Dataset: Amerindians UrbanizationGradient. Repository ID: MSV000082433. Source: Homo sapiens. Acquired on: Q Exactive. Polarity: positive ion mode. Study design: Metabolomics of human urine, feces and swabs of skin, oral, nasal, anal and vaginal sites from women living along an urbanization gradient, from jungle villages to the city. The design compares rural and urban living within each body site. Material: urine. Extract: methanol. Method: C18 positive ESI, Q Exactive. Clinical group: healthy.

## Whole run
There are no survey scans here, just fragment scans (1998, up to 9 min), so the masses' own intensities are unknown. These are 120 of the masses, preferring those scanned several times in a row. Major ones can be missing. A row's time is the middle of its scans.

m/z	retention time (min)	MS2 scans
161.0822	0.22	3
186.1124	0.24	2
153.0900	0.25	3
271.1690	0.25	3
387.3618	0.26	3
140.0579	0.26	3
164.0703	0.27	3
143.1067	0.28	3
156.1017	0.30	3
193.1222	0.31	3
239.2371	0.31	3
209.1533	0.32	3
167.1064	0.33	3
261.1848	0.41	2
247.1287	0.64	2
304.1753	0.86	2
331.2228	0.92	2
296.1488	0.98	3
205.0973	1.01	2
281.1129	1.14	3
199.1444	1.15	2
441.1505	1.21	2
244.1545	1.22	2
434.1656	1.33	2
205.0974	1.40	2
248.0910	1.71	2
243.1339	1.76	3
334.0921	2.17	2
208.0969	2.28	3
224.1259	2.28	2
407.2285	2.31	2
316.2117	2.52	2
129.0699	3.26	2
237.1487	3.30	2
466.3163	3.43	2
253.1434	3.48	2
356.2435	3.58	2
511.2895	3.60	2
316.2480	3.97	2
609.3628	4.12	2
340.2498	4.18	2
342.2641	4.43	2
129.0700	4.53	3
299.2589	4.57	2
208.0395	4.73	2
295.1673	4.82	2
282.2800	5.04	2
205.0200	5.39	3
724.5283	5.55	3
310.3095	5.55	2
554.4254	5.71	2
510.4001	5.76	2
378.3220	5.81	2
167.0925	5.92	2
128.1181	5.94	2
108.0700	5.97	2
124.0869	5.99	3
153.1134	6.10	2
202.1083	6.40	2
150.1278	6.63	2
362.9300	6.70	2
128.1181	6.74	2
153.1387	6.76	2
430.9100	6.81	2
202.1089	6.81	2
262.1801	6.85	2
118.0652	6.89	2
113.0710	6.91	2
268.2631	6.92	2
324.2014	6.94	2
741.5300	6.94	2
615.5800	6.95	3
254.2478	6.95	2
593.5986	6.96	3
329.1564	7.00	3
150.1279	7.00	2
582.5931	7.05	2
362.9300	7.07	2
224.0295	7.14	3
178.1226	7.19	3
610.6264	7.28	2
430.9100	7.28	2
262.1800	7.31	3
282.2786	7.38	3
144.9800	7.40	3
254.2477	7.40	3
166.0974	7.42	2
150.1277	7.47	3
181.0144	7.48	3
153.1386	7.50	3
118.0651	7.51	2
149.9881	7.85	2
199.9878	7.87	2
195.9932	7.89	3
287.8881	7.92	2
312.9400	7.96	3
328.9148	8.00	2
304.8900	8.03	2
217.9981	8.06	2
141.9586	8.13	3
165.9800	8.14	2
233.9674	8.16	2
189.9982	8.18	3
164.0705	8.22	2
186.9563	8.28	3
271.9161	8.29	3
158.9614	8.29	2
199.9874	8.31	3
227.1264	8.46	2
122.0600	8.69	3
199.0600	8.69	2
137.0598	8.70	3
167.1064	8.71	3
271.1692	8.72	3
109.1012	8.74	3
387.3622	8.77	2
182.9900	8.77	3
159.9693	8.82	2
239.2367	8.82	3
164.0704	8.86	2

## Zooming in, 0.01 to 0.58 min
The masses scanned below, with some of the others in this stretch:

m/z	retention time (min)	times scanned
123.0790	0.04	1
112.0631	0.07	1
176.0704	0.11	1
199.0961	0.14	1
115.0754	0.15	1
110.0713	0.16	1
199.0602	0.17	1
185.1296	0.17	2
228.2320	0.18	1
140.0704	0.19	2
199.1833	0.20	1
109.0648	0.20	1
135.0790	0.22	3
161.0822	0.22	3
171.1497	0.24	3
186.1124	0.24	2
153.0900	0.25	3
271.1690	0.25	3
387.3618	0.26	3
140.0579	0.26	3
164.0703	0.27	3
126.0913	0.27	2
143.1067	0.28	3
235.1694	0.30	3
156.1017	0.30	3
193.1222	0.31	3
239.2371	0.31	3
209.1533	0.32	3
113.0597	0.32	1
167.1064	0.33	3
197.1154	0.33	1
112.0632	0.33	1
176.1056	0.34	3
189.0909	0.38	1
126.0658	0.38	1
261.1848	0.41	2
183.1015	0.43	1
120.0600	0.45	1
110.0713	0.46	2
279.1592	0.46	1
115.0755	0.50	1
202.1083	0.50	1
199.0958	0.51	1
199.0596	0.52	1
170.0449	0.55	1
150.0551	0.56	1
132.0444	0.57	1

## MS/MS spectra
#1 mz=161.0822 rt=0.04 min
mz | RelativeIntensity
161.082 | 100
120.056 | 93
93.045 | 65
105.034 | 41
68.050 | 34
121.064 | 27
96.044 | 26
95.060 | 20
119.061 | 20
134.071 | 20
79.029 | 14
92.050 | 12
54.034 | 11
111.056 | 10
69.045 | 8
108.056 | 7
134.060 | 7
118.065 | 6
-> Tentative composition C8H9N4+.
Fragment ions:
- 161.082: C8H9N4+ (precursor)
- 134.071: C7H8N3+ (HCN lost)
- 121.064: C6H7N3+•
- 120.056: C6H6N3+ (C2H3N lost)
- 119.061: C7H7N2+ (CH2N2 lost)
- 108.056: C5H6N3+ (C3H3N lost)
- 95.060: C5H7N2+ (C3H2N2 lost)
- 93.045: C5H5N2+ (C3H4N2 lost)
- 92.050: C6H6N+ (C2H3N3 lost)
- 79.029: C4H3N2+ (C4H6N2 lost)
- 69.045: C3H5N2+ (C5H4N2 lost)
- 68.050: C4H6N+ (C4H3N3 lost)
- 54.034: C3H4N+

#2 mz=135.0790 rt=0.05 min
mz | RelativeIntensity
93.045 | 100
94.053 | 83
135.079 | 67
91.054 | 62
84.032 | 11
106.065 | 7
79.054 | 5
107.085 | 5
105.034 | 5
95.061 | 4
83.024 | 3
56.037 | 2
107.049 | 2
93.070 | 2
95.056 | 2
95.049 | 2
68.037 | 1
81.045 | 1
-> By mass alone: 106.065 C7H8N+, 93.045 C5H5N2+, 91.054 C7H7+, 79.054 C6H7+. Possible markers: 91.054 (benzyl or tropylium). Formula: undetermined. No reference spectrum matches.

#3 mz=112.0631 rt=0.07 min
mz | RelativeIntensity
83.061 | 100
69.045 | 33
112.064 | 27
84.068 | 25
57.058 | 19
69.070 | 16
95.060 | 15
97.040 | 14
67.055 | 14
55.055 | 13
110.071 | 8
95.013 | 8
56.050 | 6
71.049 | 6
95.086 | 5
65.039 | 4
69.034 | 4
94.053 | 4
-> Precursor loses CO to 84.068. By mass alone: 97.040 C4H5N2O+, 95.060 C5H7N2+, 83.061 C4H7N2+, 71.049 C4H7O+, 69.045 C3H5N2+, 67.055 C5H7+, 56.050 C3H6N+, 55.055 C4H7+. Formula: undetermined. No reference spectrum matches.

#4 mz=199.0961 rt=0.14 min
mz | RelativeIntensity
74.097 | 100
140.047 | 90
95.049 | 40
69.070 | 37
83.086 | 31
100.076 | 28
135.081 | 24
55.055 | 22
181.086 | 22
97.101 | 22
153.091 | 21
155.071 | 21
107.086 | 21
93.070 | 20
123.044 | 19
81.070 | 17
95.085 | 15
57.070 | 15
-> Ion C10H15O4+, likely [M+H]+ of C10H14O4; structure open.
Fragment ions:
- 181.086: C10H13O3+ (H2O lost)
- 155.071: C8H11O3+ (C2H4O lost)
- 153.091: C9H13O2+ (CH2O2 lost)
- 140.047: C7H8O3+•
- 135.081: C9H11O+ (CH2O2 + H2O lost)
- 123.044: C7H7O2+ (C3H8O2 lost)
- 107.086: C8H11+ (C2H4O4 lost)
- 97.101: C7H13+
- 95.085: C7H11+
- 95.049: C6H7O+
- 93.070: C7H9+
- 83.086: C6H11+
- 81.070: C6H9+
- 69.070: C5H9+
- 57.070: C4H9+
- 55.055: C4H7+

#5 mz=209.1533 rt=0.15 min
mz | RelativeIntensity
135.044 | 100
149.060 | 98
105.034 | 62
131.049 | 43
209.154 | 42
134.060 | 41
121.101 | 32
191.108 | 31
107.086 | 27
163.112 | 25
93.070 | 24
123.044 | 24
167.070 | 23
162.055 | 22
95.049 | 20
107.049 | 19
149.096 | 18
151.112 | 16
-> Composition C13H21O2+; not identified further. This scan alone may not settle the call.

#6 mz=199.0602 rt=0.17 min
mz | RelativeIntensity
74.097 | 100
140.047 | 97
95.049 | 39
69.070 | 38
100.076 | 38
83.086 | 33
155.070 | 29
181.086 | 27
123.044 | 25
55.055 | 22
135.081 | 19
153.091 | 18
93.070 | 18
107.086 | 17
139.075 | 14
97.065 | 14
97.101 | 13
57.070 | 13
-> Ion C9H11O5+, likely [M+H]+ of C9H10O5; structure open. Class: Benzene and substituted derivatives.
Structure candidates for C9H10O5 [M+H]+, most likely first:
- Syringic acid, COc1cc(C(=O)O)cc(OC)c1O 0.23
- 3-Hydroxy-4,5-dimethoxybenzoic acid, COc1cc(C(=O)O)cc(O)c1OC 0.16
- other 0.61
Fragment ions:
- 155.070: C8H11O3+ (CO2 lost)
- 140.047: C7H8O3+•
- 123.044: C7H7O2+ (C2H4O3 lost)
- 97.065: C6H9O+
- 95.049: C6H7O+
- 93.070: C7H9+
- 83.086: C6H11+
- 69.070: C5H9+
- 55.055: C4H7+

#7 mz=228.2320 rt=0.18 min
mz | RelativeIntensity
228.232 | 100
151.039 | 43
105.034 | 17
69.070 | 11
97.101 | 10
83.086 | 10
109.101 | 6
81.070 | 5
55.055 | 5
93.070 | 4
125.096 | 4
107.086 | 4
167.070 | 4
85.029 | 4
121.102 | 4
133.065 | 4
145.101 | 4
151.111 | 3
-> Composition C14H30NO+; not identified further. This scan alone may not settle the call.

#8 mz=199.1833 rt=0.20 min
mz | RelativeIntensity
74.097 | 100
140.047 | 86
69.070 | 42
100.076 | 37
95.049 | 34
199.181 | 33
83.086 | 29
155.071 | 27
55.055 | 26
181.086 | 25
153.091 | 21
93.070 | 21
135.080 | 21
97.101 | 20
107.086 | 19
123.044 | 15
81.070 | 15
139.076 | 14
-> Formula: undetermined. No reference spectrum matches.

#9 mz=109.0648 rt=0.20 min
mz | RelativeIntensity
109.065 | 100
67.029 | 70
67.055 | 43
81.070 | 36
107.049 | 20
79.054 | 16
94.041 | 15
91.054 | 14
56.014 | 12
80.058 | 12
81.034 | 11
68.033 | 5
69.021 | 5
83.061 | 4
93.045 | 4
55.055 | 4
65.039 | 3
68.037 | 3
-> Composition C7H9O+; not identified further. Possibly formed in the source.
Fragment ions:
- 109.065: C7H9O+ (precursor)
- 94.041: C6H6O+•
- 91.054: C7H7+ (H2O lost)
- 81.070: C6H9+ (CO lost)
- 81.034: C5H5O+ (C2H4 lost)
- 79.054: C6H7+ (CH2O lost)
- 67.055: C5H7+ (C2H2O lost)
- 65.039: C5H5+ (C2H4O lost)
- 55.055: C4H7+ (C3H2O lost)

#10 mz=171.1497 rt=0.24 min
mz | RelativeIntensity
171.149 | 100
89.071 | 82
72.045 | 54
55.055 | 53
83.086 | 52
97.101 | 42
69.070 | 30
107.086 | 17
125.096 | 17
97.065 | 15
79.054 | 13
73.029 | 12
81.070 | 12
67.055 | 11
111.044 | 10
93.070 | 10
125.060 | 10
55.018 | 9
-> Tentative composition C9H19N2O+.
Fragment ions:
- 171.149: C9H19N2O+ (precursor)
- 125.096: C8H13O+ (CH6N2 lost)
- 107.086: C8H11+
- 97.101: C7H13+ (C2H6N2O lost)
- 97.065: C6H9O+ (C3H10N2 lost)
- 93.070: C7H9+
- 89.071: C3H9N2O+ (C6H10 lost)
- 83.086: C6H11+ (C3H8N2O lost)
- 81.070: C6H9+ (C3H10N2O lost)
- 79.054: C6H7+
- 72.045: C3H6NO+ (C6H13N lost)
- 69.070: C5H9+
- 67.055: C5H7+
- 55.055: C4H7+
- 55.018: C3H3O+

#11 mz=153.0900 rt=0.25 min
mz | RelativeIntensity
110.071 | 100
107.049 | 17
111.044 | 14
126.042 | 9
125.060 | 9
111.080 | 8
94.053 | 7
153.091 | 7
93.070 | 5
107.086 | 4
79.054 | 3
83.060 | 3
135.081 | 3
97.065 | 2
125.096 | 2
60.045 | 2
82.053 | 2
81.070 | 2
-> Composition C9H13O2+; not identified further.

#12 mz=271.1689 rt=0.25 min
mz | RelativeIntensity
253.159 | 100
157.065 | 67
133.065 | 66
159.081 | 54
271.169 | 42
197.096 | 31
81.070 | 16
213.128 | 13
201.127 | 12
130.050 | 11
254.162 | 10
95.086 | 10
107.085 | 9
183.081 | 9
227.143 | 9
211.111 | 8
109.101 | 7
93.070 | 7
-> Likely Estrone, CC12CCC3c4ccc(O)cc4CCC3C1CCC2=O or a close isomer (C18H22O2, [M+H]+). Class: Steroids and steroid derivatives.
Structure candidates for C18H22O2 [M+H]+, most likely first:
- Estrone, CC12CCC3c4ccc(O)cc4CCC3C1CCC2=O 0.26
- CC12CCC(=O)C1C1CCc3cc(O)ccc3C1CC2 0.05
- CC12CCC3c4ccc(O)cc4CCC3C1CC(=O)C2 0.03
- CC12CCC3c4ccc(O)cc4CCC3C1CC1OC12 0.03
- other 0.63
Fragment ions:
- 271.169: C18H23O2+ (precursor)
- 253.159: C18H21O+ (H2O lost)
- 227.143: C16H19O+ (C2H4O lost)
- 213.128: C15H17O+ (C3H6O lost)
- 211.111: C15H15O+ (C3H8O lost)
- 201.127: C14H17O+ (C4H6O lost)
- 197.096: C14H13O+ (C4H10O lost)
- 183.081: C13H11O+ (C5H12O lost)
- 159.081: C11H11O+
- 157.065: C11H9O+
- 133.065: C9H9O+
- 109.101: C8H13+
- 107.085: C8H11+
- 95.086: C7H11+
- 93.070: C7H9+
- 81.070: C6H9+

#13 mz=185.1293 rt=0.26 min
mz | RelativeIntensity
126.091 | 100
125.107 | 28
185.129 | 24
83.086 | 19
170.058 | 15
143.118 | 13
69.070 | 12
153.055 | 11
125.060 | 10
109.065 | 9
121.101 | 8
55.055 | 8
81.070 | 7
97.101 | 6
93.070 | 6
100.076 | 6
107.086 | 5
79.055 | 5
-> Ion C9H17N2O2+, likely [M+H]+ of C9H16N2O2; structure open.
Structure candidates for C9H16N2O2 [M+H]+, most likely first:
- N-[3-(2-oxopyrrolidin-1-yl)propyl]acetamide, CC(=O)NCCCN1CCCC1=O 0.35
- other 0.65
Fragment ions:
- 185.129: C9H17N2O2+ (precursor)
- 143.118: C7H15N2O+ (C2H2O lost)
- 126.091: C7H12NO+ (C2H5NO lost)
- 125.107: C7H13N2+ (C2H4O2 lost)
- 125.060: C7H9O2+ (C2H8N2 lost)
- 109.065: C7H9O+ (C2H8N2O lost)
- 107.086: C8H11+ (CH6N2O2 lost)
- 100.076: C5H10NO+ (C4H7NO lost)
- 97.101: C7H13+ (C2H4N2O2 lost)
- 93.070: C7H9+ (C2H8N2O2 lost)
- 83.086: C6H11+
- 81.070: C6H9+
- 79.055: C6H7+
- 69.070: C5H9+
- 55.055: C4H7+

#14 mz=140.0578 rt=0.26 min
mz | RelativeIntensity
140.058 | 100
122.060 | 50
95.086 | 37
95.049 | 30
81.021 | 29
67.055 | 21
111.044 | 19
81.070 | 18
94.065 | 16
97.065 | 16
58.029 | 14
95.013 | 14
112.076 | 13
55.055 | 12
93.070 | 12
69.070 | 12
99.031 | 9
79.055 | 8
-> By mass alone: 111.044 C6H7O2+, 95.049 C6H7O+, 95.013 C5H3O2+, 94.065 C6H8N+, 67.055 C5H7+. Formula: undetermined. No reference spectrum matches.

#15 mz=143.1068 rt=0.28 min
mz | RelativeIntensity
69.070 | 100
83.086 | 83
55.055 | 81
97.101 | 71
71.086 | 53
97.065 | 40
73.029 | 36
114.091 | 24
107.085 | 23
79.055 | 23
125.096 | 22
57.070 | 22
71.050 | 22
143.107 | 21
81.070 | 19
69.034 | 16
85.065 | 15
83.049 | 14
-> Ion C8H15O2+, likely [M+H]+ of C8H14O2; structure open.
Structure candidates for C8H14O2 [M+H]+, most likely first:
- CCCC1CCCC(=O)O1 0.10
- other 0.90
Fragment ions:
- 143.107: C8H15O2+ (precursor)
- 125.096: C8H13O+ (H2O lost)
- 107.085: C8H11+ (2 H2O lost)
- 97.101: C7H13+ (CH2O2 lost)
- 97.065: C6H9O+ (C2H6O lost)
- 85.065: C5H9O+ (C3H6O lost)
- 83.086: C6H11+ (C2H4O2 lost)
- 83.049: C5H7O+ (C3H8O lost)
- 81.070: C6H9+ (C2H6O2 lost)
- 79.055: C6H7+
- 73.029: C3H5O2+ (C5H10 lost)
- 71.086: C5H11+ (C3H4O2 lost)
- 71.050: C4H7O+ (C4H8O lost)
- 69.070: C5H9+ (C3H6O2 lost)
- 69.034: C4H5O+ (C4H10O lost)
- 57.070: C4H9+ (C4H6O2 lost)
- 55.055: C4H7+ (C4H8O2 lost)

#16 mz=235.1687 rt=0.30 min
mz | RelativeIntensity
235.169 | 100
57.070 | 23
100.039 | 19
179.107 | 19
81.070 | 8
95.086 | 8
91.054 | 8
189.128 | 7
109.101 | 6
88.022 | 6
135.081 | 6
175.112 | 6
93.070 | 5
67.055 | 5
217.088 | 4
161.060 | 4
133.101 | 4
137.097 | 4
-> Ion C15H23O2+, likely [M+H]+ of C15H22O2; structure open.
Structure candidates for C15H22O2 [M+H]+, most likely first:
- 3,5-Ditert-butyl-4-hydroxybenzaldehyde, CC(C)(C)c1cc(C=O)cc(C(C)(C)C)c1O 0.26
- 3,5-Di-tert-butylsalicylaldehyde, CC(C)(C)c1cc(C=O)c(O)c(C(C)(C)C)c1 0.06
- 1,3,5-Cadinatriene-3,8-diol, Cc1cc2c(cc1O)C(C)CC(O)C2C(C)C 0.04
- other 0.64
Fragment ions:
- 235.169: C15H23O2+ (precursor)
- 189.128: C13H17O+ (C2H6O lost)
- 179.107: C11H15O2+ (C4H8 lost)
- 175.112: C12H15O+ (C3H8O lost)
- 137.097: C9H13O+ (C6H10O lost)
- 135.081: C9H11O+
- 133.101: C10H13+
- 109.101: C8H13+
- 95.086: C7H11+
- 93.070: C7H9+
- 91.054: C7H7+
- 81.070: C6H9+
- 67.055: C5H7+
- 57.070: C4H9+

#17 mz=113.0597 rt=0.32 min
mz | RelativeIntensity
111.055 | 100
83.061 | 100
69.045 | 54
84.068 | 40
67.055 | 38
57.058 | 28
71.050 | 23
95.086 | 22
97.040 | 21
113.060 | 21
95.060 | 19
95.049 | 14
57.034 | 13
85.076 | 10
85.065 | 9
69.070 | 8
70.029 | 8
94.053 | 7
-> Ion C6H9O2+, likely [M+H]+ of C6H8O2; structure open. Much of the strong signal is not assigned to this ion.

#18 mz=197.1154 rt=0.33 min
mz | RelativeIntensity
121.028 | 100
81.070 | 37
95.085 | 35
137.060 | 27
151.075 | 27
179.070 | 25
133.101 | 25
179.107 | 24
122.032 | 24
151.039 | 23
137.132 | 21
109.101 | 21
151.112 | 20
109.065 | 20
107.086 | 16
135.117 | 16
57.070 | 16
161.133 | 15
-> Tentative composition C9H18NaO3+. This ion alone may not settle the call. Much of the strong signal is not assigned to this ion.

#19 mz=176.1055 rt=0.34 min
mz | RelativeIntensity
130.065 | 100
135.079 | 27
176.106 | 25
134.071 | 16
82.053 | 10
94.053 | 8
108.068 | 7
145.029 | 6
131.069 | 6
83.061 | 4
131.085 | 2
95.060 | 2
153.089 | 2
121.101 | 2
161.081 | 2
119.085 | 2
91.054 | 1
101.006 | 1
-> By mass alone: 134.071 C7H8N3+, 130.065 C9H8N+. Possible markers: 130.065 (indole methylene). Formula: undetermined. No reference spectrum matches.

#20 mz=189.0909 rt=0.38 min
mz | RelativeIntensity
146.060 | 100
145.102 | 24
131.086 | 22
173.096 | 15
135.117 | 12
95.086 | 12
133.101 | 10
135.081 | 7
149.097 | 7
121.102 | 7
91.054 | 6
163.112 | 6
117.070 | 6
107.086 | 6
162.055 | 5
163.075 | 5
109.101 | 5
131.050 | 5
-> Precursor loses CO2 to 145.102. By mass alone: 149.097 C10H13O+, 145.102 C11H13+, 135.081 C9H11O+, 133.101 C10H13+, 131.086 C10H11+, 121.102 C9H13+, 117.070 C9H9+, 107.086 C8H11+, 95.086 C7H11+, 91.054 C7H7+. Formula: undetermined. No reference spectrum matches.

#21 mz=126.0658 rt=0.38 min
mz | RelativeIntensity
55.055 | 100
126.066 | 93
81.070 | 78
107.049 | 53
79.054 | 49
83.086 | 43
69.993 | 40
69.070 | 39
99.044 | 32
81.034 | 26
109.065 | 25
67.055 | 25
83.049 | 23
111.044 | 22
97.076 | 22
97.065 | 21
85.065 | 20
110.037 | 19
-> Composition C5H8N3O+; not identified further. This scan alone may not settle the call.

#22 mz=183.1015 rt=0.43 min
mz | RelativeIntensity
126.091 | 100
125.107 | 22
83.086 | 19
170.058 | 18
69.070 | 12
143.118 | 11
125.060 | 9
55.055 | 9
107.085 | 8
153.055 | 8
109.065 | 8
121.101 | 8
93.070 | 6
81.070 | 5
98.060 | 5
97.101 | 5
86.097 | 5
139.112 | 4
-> Tentative composition C10H15O3+. This scan alone may not settle the call. Much of the strong signal is not assigned to this ion.

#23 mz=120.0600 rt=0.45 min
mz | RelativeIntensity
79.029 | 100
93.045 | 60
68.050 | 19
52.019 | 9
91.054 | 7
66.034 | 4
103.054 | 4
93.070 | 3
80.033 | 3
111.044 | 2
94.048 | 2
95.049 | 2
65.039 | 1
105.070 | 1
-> Formula: undetermined. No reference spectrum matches.

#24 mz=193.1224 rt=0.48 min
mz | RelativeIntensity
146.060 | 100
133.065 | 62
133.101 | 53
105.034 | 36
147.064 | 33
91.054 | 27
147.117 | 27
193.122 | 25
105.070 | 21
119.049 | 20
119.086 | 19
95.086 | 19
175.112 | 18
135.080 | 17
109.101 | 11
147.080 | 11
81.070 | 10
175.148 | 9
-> Composition C12H17O2+; not identified further.
Structure candidates, most likely first:
- Jasmonic acid, CCC=CCC1C(=O)CCC1CC(=O)O as [M+H-H2O]+ 0.27
- CC1(C)C2CC=C(C=CC(=O)O)C1C2 as [M+H]+ 0.08
- other 0.65
Fragment ions:
- 193.122: C12H17O2+ (precursor)
- 175.112: C12H15O+ (H2O lost)
- 147.117: C11H15+ (CH2O2 lost)
- 147.080: C10H11O+ (C2H6O lost)
- 135.080: C9H11O+ (C3H6O lost)
- 133.101: C10H13+ (C2H4O2 lost)
- 133.065: C9H9O+ (C3H8O lost)
- 119.086: C9H11+ (C3H6O2 lost)
- 119.049: C8H7O+ (C4H10O lost)
- 109.101: C8H13+ (C4H4O2 lost)
- 105.070: C8H9+ (C4H8O2 lost)
- 105.034: C7H5O+ (C5H12O lost)
- 95.086: C7H11+ (C5H6O2 lost)
- 91.054: C7H7+
- 81.070: C6H9+

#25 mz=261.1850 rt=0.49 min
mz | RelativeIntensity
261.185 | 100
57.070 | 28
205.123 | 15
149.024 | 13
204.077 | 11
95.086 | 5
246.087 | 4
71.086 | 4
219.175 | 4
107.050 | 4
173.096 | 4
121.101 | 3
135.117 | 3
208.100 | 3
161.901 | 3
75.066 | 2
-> Composition C17H25O2+; not identified further. This scan alone may not settle the call.
Fragment ions:
- 261.185: C17H25O2+ (precursor)
- 219.175: C15H23O+ (C2H2O lost)
- 205.123: C13H17O2+ (C4H8 lost)
- 173.096: C12H13O+ (C5H12O lost)
- 135.117: C10H15+
- 121.101: C9H13+
- 107.050: C7H7O+
- 95.086: C7H11+
- 71.086: C5H11+
- 57.070: C4H9+

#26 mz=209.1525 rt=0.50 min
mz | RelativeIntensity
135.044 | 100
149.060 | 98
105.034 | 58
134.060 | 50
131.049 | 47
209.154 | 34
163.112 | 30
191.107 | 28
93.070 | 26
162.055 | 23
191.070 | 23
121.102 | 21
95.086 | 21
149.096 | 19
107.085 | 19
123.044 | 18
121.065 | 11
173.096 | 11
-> Composition C13H21O2+; not identified further. This scan alone may not settle the call. Much of the strong signal is not assigned to this ion.

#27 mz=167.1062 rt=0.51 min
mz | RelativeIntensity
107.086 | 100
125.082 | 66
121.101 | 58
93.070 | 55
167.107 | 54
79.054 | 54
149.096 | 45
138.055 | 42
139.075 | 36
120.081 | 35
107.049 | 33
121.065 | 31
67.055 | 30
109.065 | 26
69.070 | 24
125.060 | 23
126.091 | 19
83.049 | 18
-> Precursor loses H2O to 149.096, C2H4 to 139.075, CH2O2 to 121.101, C2H4O2 to 107.086. By mass alone: 149.096 C10H13O+, 126.091 C7H12NO+, 125.060 C7H9O2+, 121.101 C9H13+, 120.081 C8H10N+, 107.086 C8H11+, 93.070 C7H9+, 83.049 C5H7O+, 79.054 C6H7+, 69.070 C5H9+, 67.055 C5H7+. Possible markers: 120.081 (phenylalanine immonium). Formula: undetermined. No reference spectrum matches.

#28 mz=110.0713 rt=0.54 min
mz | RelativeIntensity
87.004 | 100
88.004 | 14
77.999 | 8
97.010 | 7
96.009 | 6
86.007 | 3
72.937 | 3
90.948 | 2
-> Composition C5H8N3+; not identified further. This scan alone may not settle the call. Much of the strong signal is not assigned to this ion.

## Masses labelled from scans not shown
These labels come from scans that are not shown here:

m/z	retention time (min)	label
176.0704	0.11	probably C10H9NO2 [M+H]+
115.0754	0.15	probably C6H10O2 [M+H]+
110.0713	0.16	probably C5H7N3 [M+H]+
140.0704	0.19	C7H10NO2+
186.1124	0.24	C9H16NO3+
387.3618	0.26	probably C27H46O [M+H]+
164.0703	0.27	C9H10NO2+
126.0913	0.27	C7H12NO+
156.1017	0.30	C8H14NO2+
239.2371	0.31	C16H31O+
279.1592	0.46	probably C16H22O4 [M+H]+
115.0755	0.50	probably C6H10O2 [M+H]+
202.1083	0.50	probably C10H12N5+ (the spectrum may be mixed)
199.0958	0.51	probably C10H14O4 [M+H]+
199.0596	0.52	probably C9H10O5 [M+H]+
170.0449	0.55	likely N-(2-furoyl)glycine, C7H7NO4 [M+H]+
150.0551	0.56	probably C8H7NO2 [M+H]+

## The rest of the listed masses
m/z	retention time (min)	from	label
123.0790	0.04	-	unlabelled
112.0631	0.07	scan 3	unlabelled
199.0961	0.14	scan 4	probably C10H14O4 [M+H]+
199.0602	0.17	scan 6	probably C9H10O5 [M+H]+
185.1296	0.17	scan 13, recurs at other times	probably C9H16N2O2 [M+H]+ (perhaps background, or a peak's tail)
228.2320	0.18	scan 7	probably C14H30NO+
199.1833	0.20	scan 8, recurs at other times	unlabelled (perhaps background, or a peak's tail)
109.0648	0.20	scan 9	C7H9O+
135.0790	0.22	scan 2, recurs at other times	unlabelled (perhaps background, or a peak's tail)
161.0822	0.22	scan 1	tentatively C8H9N4+
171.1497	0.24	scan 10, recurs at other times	tentatively C9H19N2O+ (perhaps background, or a peak's tail)
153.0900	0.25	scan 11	probably C9H13O2+
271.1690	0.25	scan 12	likely Estrone or an isomer, C18H22O2 [M+H]+
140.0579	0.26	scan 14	unlabelled
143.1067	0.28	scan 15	probably C8H14O2 [M+H]+
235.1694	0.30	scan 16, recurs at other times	probably C15H22O2 [M+H]+ (perhaps background, or a peak's tail)
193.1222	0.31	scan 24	C12H17O2+
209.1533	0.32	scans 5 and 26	probably C13H21O2+
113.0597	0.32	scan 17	probably C6H8O2 [M+H]+ (the spectrum may be mixed)
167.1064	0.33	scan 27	unlabelled
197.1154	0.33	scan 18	tentatively C9H18NaO3+ (the spectrum may be mixed)
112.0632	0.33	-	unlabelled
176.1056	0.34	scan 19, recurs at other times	unlabelled (perhaps background, or a peak's tail)
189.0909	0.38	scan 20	unlabelled
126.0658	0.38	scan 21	probably C5H8N3O+
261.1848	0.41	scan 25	probably C17H25O2+
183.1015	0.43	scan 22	tentatively C10H15O3+ (the spectrum may be mixed)
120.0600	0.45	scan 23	unlabelled
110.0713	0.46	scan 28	probably C5H8N3+ (the spectrum may be mixed)
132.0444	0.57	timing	probably [M+H-H2O]+ of the molecule that gives 150.0551 (C8H7NO2)

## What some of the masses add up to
- At 0.56 min, 2 masses probably come from one molecule, C8H7NO2: 150.0551 [M+H]+ and 132.0444 [M+H-H2O]+.